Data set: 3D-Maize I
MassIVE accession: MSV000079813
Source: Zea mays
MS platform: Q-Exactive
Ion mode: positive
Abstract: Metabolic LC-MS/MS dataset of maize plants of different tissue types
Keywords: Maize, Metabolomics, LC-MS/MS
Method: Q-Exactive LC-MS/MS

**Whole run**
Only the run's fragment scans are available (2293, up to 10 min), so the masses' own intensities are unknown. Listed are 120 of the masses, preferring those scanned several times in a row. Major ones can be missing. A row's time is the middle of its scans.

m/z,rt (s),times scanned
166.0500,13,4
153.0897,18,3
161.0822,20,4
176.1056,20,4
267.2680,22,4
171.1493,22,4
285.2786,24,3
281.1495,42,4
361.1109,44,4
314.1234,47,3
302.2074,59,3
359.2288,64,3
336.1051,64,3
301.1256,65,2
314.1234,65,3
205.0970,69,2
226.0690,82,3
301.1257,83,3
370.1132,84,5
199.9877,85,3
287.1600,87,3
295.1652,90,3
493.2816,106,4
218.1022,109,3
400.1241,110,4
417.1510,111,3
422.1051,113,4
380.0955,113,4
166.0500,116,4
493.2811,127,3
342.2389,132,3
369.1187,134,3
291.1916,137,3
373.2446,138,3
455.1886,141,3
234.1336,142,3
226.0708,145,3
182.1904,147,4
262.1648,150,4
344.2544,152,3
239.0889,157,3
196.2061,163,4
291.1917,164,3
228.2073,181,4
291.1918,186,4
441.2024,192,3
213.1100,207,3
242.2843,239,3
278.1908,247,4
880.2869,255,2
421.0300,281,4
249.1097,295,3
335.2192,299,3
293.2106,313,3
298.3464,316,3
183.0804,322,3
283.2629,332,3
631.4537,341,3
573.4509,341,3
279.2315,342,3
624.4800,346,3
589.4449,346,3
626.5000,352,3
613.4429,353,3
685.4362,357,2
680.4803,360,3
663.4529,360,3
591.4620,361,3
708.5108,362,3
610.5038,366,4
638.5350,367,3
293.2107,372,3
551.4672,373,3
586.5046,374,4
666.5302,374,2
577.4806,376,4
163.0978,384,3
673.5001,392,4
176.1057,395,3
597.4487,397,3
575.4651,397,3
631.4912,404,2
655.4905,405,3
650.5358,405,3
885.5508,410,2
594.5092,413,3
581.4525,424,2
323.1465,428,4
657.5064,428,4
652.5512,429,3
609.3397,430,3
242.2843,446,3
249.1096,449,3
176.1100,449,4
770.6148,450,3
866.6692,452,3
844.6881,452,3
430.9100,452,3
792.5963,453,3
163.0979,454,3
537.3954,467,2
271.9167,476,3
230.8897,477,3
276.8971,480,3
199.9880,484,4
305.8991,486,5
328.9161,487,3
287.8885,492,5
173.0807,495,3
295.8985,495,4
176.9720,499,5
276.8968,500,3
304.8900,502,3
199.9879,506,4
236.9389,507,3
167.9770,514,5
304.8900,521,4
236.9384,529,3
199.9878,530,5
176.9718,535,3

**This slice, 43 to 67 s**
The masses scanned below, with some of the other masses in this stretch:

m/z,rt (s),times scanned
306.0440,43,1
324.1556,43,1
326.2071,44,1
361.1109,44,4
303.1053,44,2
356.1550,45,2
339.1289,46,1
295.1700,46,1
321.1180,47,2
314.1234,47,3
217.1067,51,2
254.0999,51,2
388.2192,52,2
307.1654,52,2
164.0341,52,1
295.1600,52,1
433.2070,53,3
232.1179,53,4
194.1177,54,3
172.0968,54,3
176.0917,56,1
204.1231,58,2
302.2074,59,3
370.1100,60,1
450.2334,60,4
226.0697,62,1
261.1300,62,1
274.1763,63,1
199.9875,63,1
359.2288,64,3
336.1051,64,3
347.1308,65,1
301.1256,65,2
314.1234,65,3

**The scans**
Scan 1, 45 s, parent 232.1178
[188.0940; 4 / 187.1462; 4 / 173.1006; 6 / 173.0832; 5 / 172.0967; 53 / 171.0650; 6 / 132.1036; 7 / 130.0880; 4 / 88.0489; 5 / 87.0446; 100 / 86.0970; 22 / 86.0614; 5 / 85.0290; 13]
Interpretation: C10H18NO5+; most likely C10H17NO5 as [M+H]+. No structure assigned.
Possible structures for C10H17NO5 [M+H]+ (probability): 2-[acetyl(2-acetyloxyethyl)amino]ethyl acetate, CC(=O)OCCN(CCOC(C)=O)C(C)=O (0.51); other (0.49)
Assigned peaks: 85.0290: C4H5O2+; 86.0970: C5H12N+; 87.0446: C4H7O2+; 171.0650: C8H11O4+; 172.0967: C8H14NO3+

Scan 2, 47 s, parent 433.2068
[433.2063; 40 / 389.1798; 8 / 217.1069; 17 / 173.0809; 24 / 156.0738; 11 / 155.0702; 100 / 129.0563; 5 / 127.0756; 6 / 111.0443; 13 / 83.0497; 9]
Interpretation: Tentatively 1,4,7,14,17,20-hexaoxacyclohexacosane-8,13,21,26-tetrone, O=C1CCCCC(=O)OCCOCCOC(=O)CCCCC(=O)OCCOCCO1 (C20H32O10, [M+H]+).
Possible structures for C20H32O10 [M+H]+ (probability): 1,4,7,14,17,20-hexaoxacyclohexacosane-8,13,21,26-tetrone, O=C1CCCCC(=O)OCCOCCOC(=O)CCCCC(=O)OCCOCCO1 (0.67); other (0.33)
Assigned peaks: 83.0497: C5H7O+; 111.0443: C6H7O2+; 127.0756: C7H11O2+; 155.0702: C8H11O3+; 173.0809: C8H13O4+; 217.1069: C10H17O5+; 433.2063: precursor

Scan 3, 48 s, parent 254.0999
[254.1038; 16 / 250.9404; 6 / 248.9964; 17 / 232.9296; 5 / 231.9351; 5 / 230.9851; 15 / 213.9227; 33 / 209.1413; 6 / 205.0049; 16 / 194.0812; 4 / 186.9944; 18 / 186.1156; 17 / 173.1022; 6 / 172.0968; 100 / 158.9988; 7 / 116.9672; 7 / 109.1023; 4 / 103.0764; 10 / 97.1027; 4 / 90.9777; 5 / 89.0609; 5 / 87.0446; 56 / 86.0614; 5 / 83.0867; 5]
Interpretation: C10H17NNaO5+; most likely C10H17NO5 as [M+Na]+. No structure assigned.
Possible structures for C10H17NO5 [M+Na]+ (probability): 2-[acetyl(2-acetyloxyethyl)amino]ethyl acetate, CC(=O)OCCN(CCOC(C)=O)C(C)=O (0.45); other (0.55)
Assigned peaks: 83.0867: C6H11+; 87.0446: C4H7O2+; 89.0609: C4H9O2+; 103.0764: C5H11O2+; 109.1023: C8H13+; 172.0968: C8H14NO3+; 194.0812: C10H12NO3+

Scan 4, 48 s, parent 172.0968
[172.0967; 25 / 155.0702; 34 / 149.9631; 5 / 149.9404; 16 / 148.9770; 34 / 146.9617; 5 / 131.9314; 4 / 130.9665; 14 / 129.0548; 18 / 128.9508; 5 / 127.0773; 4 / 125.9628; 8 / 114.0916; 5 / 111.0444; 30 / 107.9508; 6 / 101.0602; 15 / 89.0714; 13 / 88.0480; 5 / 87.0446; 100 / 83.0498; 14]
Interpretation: Ion formula probably C8H14NO3+. May be an in-source fragment.
Assigned peaks: 83.0498: C5H7O+; 87.0446: C4H7O2+; 101.0602: C5H9O2+; 111.0444: C6H7O2+; 114.0916: C6H12NO+; 129.0548: C6H9O3+; 155.0702: C8H11O3+; 172.0967: precursor

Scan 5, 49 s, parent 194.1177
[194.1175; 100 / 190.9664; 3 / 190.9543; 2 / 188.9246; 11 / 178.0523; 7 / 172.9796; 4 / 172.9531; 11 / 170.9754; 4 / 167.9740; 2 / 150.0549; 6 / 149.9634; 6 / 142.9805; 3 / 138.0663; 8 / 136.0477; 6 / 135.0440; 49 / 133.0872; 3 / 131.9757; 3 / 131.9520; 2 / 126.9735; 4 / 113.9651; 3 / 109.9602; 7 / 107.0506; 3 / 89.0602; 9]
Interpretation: C11H16NO2+; most likely C11H15NO2 as [M+H]+. No structure assigned.
Possible structures for C11H15NO2 [M+H]+ (probability): 1,3-Benzodioxolylbutanamine, CCC(N)Cc1ccc2c(c1)OCO2 (0.09); CC(N)CCc1ccc2cc1OCO2 (0.04); other (0.87)
Assigned peaks: 135.0440: C8H7O2+; 150.0549: C8H8NO2+; 194.1175: precursor

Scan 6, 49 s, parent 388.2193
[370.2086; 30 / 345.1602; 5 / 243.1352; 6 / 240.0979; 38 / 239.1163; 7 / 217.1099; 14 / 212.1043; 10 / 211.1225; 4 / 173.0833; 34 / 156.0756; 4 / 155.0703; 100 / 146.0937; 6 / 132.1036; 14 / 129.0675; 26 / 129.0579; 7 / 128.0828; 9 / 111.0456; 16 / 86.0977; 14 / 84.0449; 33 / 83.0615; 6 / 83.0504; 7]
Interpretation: C16H30N5O6+; most likely C16H29N5O6 as [M+H]+. No structure assigned. A better scan would help confirm this.
Possible structures for C16H29N5O6 [M+H]+ (probability): Gln-Gln-Leu, CC(C)CC(NC(=O)C(CCC(N)=O)NC(=O)C(N)CCC(N)=O)C(=O)O (0.23); Gln-Gln-Ile, CCC(C)C(NC(=O)C(CCC(N)=O)NC(=O)C(N)CCC(N)=O)C(=O)O (0.13); other (0.64)
Assigned peaks: 83.0615: C4H7N2+; 84.0449: C4H6NO+; 128.0828: C5H10N3O+; 146.0937: C5H12N3O2+; 155.0703: C8H11O3+; 173.0833: C9H9N4+; 212.1043: C9H14N3O3+; 217.1099: C13H15NO2+•; 240.0979: C10H14N3O4+; 243.1352: C11H19N2O4+; 370.2086: C16H28N5O5+

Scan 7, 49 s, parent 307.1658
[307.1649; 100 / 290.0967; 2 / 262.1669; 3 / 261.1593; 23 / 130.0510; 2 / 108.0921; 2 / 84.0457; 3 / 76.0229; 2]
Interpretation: Ion formula probably C16H23N2O4+. A better scan would help confirm this.

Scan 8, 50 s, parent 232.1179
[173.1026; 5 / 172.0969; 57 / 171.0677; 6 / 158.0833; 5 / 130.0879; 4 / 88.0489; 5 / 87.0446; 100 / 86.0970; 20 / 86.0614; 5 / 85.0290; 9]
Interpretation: Tentatively 2-[acetyl(2-acetyloxyethyl)amino]ethyl acetate, CC(=O)OCCN(CCOC(C)=O)C(C)=O (C10H17NO5, [M+H]+).
Possible structures for C10H17NO5 [M+H]+ (probability): 2-[acetyl(2-acetyloxyethyl)amino]ethyl acetate, CC(=O)OCCN(CCOC(C)=O)C(C)=O (0.50); other (0.50)
Assigned peaks: 85.0290: C4H5O2+; 86.0970: C5H12N+; 87.0446: C4H7O2+; 172.0969: C8H14NO3+

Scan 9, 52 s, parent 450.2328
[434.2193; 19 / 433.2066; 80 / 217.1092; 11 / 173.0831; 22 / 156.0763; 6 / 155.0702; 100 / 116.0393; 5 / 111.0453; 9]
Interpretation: Ion formula probably C20H36NO10+. A better scan would help confirm this.
Assigned peaks: 111.0453: C6H7O2+; 155.0702: C8H11O3+; 173.0831: C11H11NO+•; 433.2066: C20H33O10+

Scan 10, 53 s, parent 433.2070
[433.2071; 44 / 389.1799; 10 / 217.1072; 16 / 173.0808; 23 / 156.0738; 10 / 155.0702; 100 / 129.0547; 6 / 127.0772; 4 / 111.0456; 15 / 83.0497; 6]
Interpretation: Tentatively 1,4,7,14,17,20-hexaoxacyclohexacosane-8,13,21,26-tetrone, O=C1CCCCC(=O)OCCOCCOC(=O)CCCCC(=O)OCCOCCO1 (C20H32O10, [M+H]+). Likely class: Carboxylic acids and derivatives.
Possible structures for C20H32O10 [M+H]+ (probability): 1,4,7,14,17,20-hexaoxacyclohexacosane-8,13,21,26-tetrone, O=C1CCCCC(=O)OCCOCCOC(=O)CCCCC(=O)OCCOCCO1 (0.67); other (0.33)
Assigned peaks: 83.0497: C5H7O+; 129.0547: C6H9O3+; 155.0702: C8H11O3+; 173.0808: C8H13O4+; 217.1072: C10H17O5+; 433.2071: precursor

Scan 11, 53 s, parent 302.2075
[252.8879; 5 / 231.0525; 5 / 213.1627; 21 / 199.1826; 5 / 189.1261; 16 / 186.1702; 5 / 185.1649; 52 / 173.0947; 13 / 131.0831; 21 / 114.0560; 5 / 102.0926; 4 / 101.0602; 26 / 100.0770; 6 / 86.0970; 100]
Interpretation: Ion formula probably C14H28N3O4+. The call may need more than this one scan.
Assigned peaks: 86.0970: C5H12N+; 100.0770: C5H10NO+; 101.0602: C5H9O2+; 102.0926: C5H12NO+; 114.0560: C5H8NO2+; 185.1649: C10H21N2O+; 189.1261: C11H15N3+•

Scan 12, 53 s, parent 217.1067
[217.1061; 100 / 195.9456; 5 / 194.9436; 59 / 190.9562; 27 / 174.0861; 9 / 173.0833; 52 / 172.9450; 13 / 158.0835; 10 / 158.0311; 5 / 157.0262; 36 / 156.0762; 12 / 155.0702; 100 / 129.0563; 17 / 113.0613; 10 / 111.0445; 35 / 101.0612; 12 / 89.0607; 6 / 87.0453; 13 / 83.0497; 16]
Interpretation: Fragments with one fitting formula: 111.0445 C6H7O2+, 83.0497 C5H7O+.

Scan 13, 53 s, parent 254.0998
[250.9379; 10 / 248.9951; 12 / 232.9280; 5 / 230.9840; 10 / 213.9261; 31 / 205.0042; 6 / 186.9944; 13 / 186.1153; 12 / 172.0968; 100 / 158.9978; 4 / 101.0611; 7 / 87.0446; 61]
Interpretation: C10H17NNaO5+; most likely C10H17NO5 as [M+Na]+. No structure assigned.
Possible structures for C10H17NO5 [M+Na]+ (probability): 2-[acetyl(2-acetyloxyethyl)amino]ethyl acetate, CC(=O)OCCN(CCOC(C)=O)C(C)=O (0.45); other (0.55)
Assigned peaks: 87.0446: C4H7O2+; 172.0968: C8H14NO3+

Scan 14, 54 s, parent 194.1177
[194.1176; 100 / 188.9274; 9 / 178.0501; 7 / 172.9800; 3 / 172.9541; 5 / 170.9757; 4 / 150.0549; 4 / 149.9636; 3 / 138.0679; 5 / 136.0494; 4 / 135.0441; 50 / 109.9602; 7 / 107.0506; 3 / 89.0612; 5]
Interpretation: The ion is C11H16NO2+. A better scan would help confirm this.
Assigned peaks: 135.0441: C8H7O2+; 138.0679: C8H10O2+•; 150.0549: C8H8NO2+; 194.1176: precursor

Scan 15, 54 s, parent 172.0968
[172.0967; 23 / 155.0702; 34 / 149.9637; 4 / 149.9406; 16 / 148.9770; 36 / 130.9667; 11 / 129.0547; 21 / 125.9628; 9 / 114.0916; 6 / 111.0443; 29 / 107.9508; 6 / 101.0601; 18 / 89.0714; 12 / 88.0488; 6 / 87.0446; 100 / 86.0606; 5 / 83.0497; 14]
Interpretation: Ion formula probably C8H14NO3+. May be an in-source fragment.
Assigned peaks: 83.0497: C5H7O+; 86.0606: C4H8NO+; 87.0446: C4H7O2+; 101.0601: C5H9O2+; 111.0443: C6H7O2+; 114.0916: C6H12NO+; 129.0547: C6H9O3+; 155.0702: C8H11O3+; 172.0967: precursor

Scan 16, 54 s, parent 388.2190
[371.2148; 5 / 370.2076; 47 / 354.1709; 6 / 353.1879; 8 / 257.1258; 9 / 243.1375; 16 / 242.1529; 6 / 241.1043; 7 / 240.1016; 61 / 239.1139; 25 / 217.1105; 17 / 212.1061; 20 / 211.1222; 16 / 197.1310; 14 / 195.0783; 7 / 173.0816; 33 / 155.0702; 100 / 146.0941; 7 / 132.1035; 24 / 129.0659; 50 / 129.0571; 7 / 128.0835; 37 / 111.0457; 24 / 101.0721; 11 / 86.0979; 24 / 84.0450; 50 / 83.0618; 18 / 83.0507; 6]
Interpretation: C16H30N5O6+; most likely C16H29N5O6 as [M+H]+. No structure assigned.
Possible structures for C16H29N5O6 [M+H]+ (probability): Gln-Gln-Leu, CC(C)CC(NC(=O)C(CCC(N)=O)NC(=O)C(N)CCC(N)=O)C(=O)O (0.28); Gln-Gln-Ile, CCC(C)C(NC(=O)C(CCC(N)=O)NC(=O)C(N)CCC(N)=O)C(=O)O (0.15); other (0.57)
Assigned peaks: 84.0450: C4H6NO+; 101.0721: C4H9N2O+; 129.0659: C5H9N2O2+; 155.0702: C8H11O3+; 173.0816: C8H13O4+; 212.1061: C12H12N4+•; 217.1105: C13H15NO2+•; 239.1139: C10H15N4O3+; 243.1375: C14H17N3O+•; 257.1258: C10H17N4O4+

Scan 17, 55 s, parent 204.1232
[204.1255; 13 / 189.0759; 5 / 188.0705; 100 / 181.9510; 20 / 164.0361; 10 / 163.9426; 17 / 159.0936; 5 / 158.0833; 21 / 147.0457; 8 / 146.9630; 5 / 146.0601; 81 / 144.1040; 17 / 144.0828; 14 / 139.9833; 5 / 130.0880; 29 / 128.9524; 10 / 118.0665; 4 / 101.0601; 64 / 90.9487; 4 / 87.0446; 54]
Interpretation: Ion formula probably C9H18NO4+. Some main peaks are unassigned, so the spectrum may be mixed.

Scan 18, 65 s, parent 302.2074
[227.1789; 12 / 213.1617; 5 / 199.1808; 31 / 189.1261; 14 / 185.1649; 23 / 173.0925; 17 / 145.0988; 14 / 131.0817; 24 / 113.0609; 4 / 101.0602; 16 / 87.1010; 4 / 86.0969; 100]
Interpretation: C14H28N3O4+; most likely C14H27N3O4 as [M+H]+. No structure assigned. A better scan would help confirm this.
Assigned peaks: 86.0969: C5H12N+; 101.0602: C5H9O2+; 113.0609: C6H9O2+; 131.0817: C5H11N2O2+; 173.0925: C7H13N2O3+; 185.1649: C10H21N2O+; 189.1261: C11H15N3+•; 199.1808: C11H23N2O+

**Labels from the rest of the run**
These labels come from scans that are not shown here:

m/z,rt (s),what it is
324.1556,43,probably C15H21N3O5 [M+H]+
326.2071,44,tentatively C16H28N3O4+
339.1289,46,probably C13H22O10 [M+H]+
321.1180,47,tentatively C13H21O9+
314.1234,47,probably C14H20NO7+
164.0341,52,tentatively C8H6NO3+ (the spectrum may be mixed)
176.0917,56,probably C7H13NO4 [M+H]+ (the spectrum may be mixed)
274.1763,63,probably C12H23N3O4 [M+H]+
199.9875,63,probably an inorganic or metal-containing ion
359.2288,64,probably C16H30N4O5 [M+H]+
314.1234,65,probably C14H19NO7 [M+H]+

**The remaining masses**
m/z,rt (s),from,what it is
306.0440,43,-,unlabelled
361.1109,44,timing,probably [M+Na]+ of the molecule that gives 339.1289 (C13H22O10)
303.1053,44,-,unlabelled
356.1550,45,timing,probably [M+NH4]+ of the molecule that gives 339.1289 (C13H22O10)
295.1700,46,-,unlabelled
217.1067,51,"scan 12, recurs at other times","unlabelled (perhaps background, or a peak's tail)"
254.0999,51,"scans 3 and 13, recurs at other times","probably C10H17NO5 [M+Na]+ (perhaps background, or a peak's tail)"
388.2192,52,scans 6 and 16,probably C16H29N5O6 [M+H]+
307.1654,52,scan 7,tentatively C16H23N2O4+
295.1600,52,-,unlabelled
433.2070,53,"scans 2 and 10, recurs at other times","tentatively 1,4,7,14,17,20-hexaoxacyclohexacosane-8,13,21,26-tetrone, C20H32O10 [M+H]+, usually a lab contaminant (perhaps background, or a peak's tail)"
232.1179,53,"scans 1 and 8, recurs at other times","tentatively 2-[acetyl(2-acetyloxyethyl)amino]ethyl acetate, C10H17NO5 [M+H]+, usually a lab contaminant (perhaps background, or a peak's tail)"
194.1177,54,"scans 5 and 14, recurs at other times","probably C11H15NO2 [M+H]+ (perhaps background, or a peak's tail)"
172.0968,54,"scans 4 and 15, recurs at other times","tentatively C8H14NO3+ (perhaps background, or a peak's tail)"
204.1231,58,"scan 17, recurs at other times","tentatively C9H18NO4+ (the spectrum may be mixed) (perhaps background, or a peak's tail)"
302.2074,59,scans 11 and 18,probably C14H27N3O4 [M+H]+
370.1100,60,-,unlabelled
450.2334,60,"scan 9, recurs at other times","tentatively C20H36NO10+ (perhaps background, or a peak's tail)"
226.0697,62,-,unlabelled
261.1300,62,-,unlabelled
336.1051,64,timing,probably [M+Na]+ of the molecule that gives 314.1234 (C14H19NO7)
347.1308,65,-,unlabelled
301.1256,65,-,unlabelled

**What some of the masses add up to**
- At 46 s, 3 masses probably come from one molecule, C13H22O10: 339.1289 [M+H]+, 361.1109 [M+Na]+ and 356.1550 [M+NH4]+.
- At 65 s, 2 masses probably come from one molecule, C14H19NO7: 314.1234 [M+H]+ and 336.1051 [M+Na]+.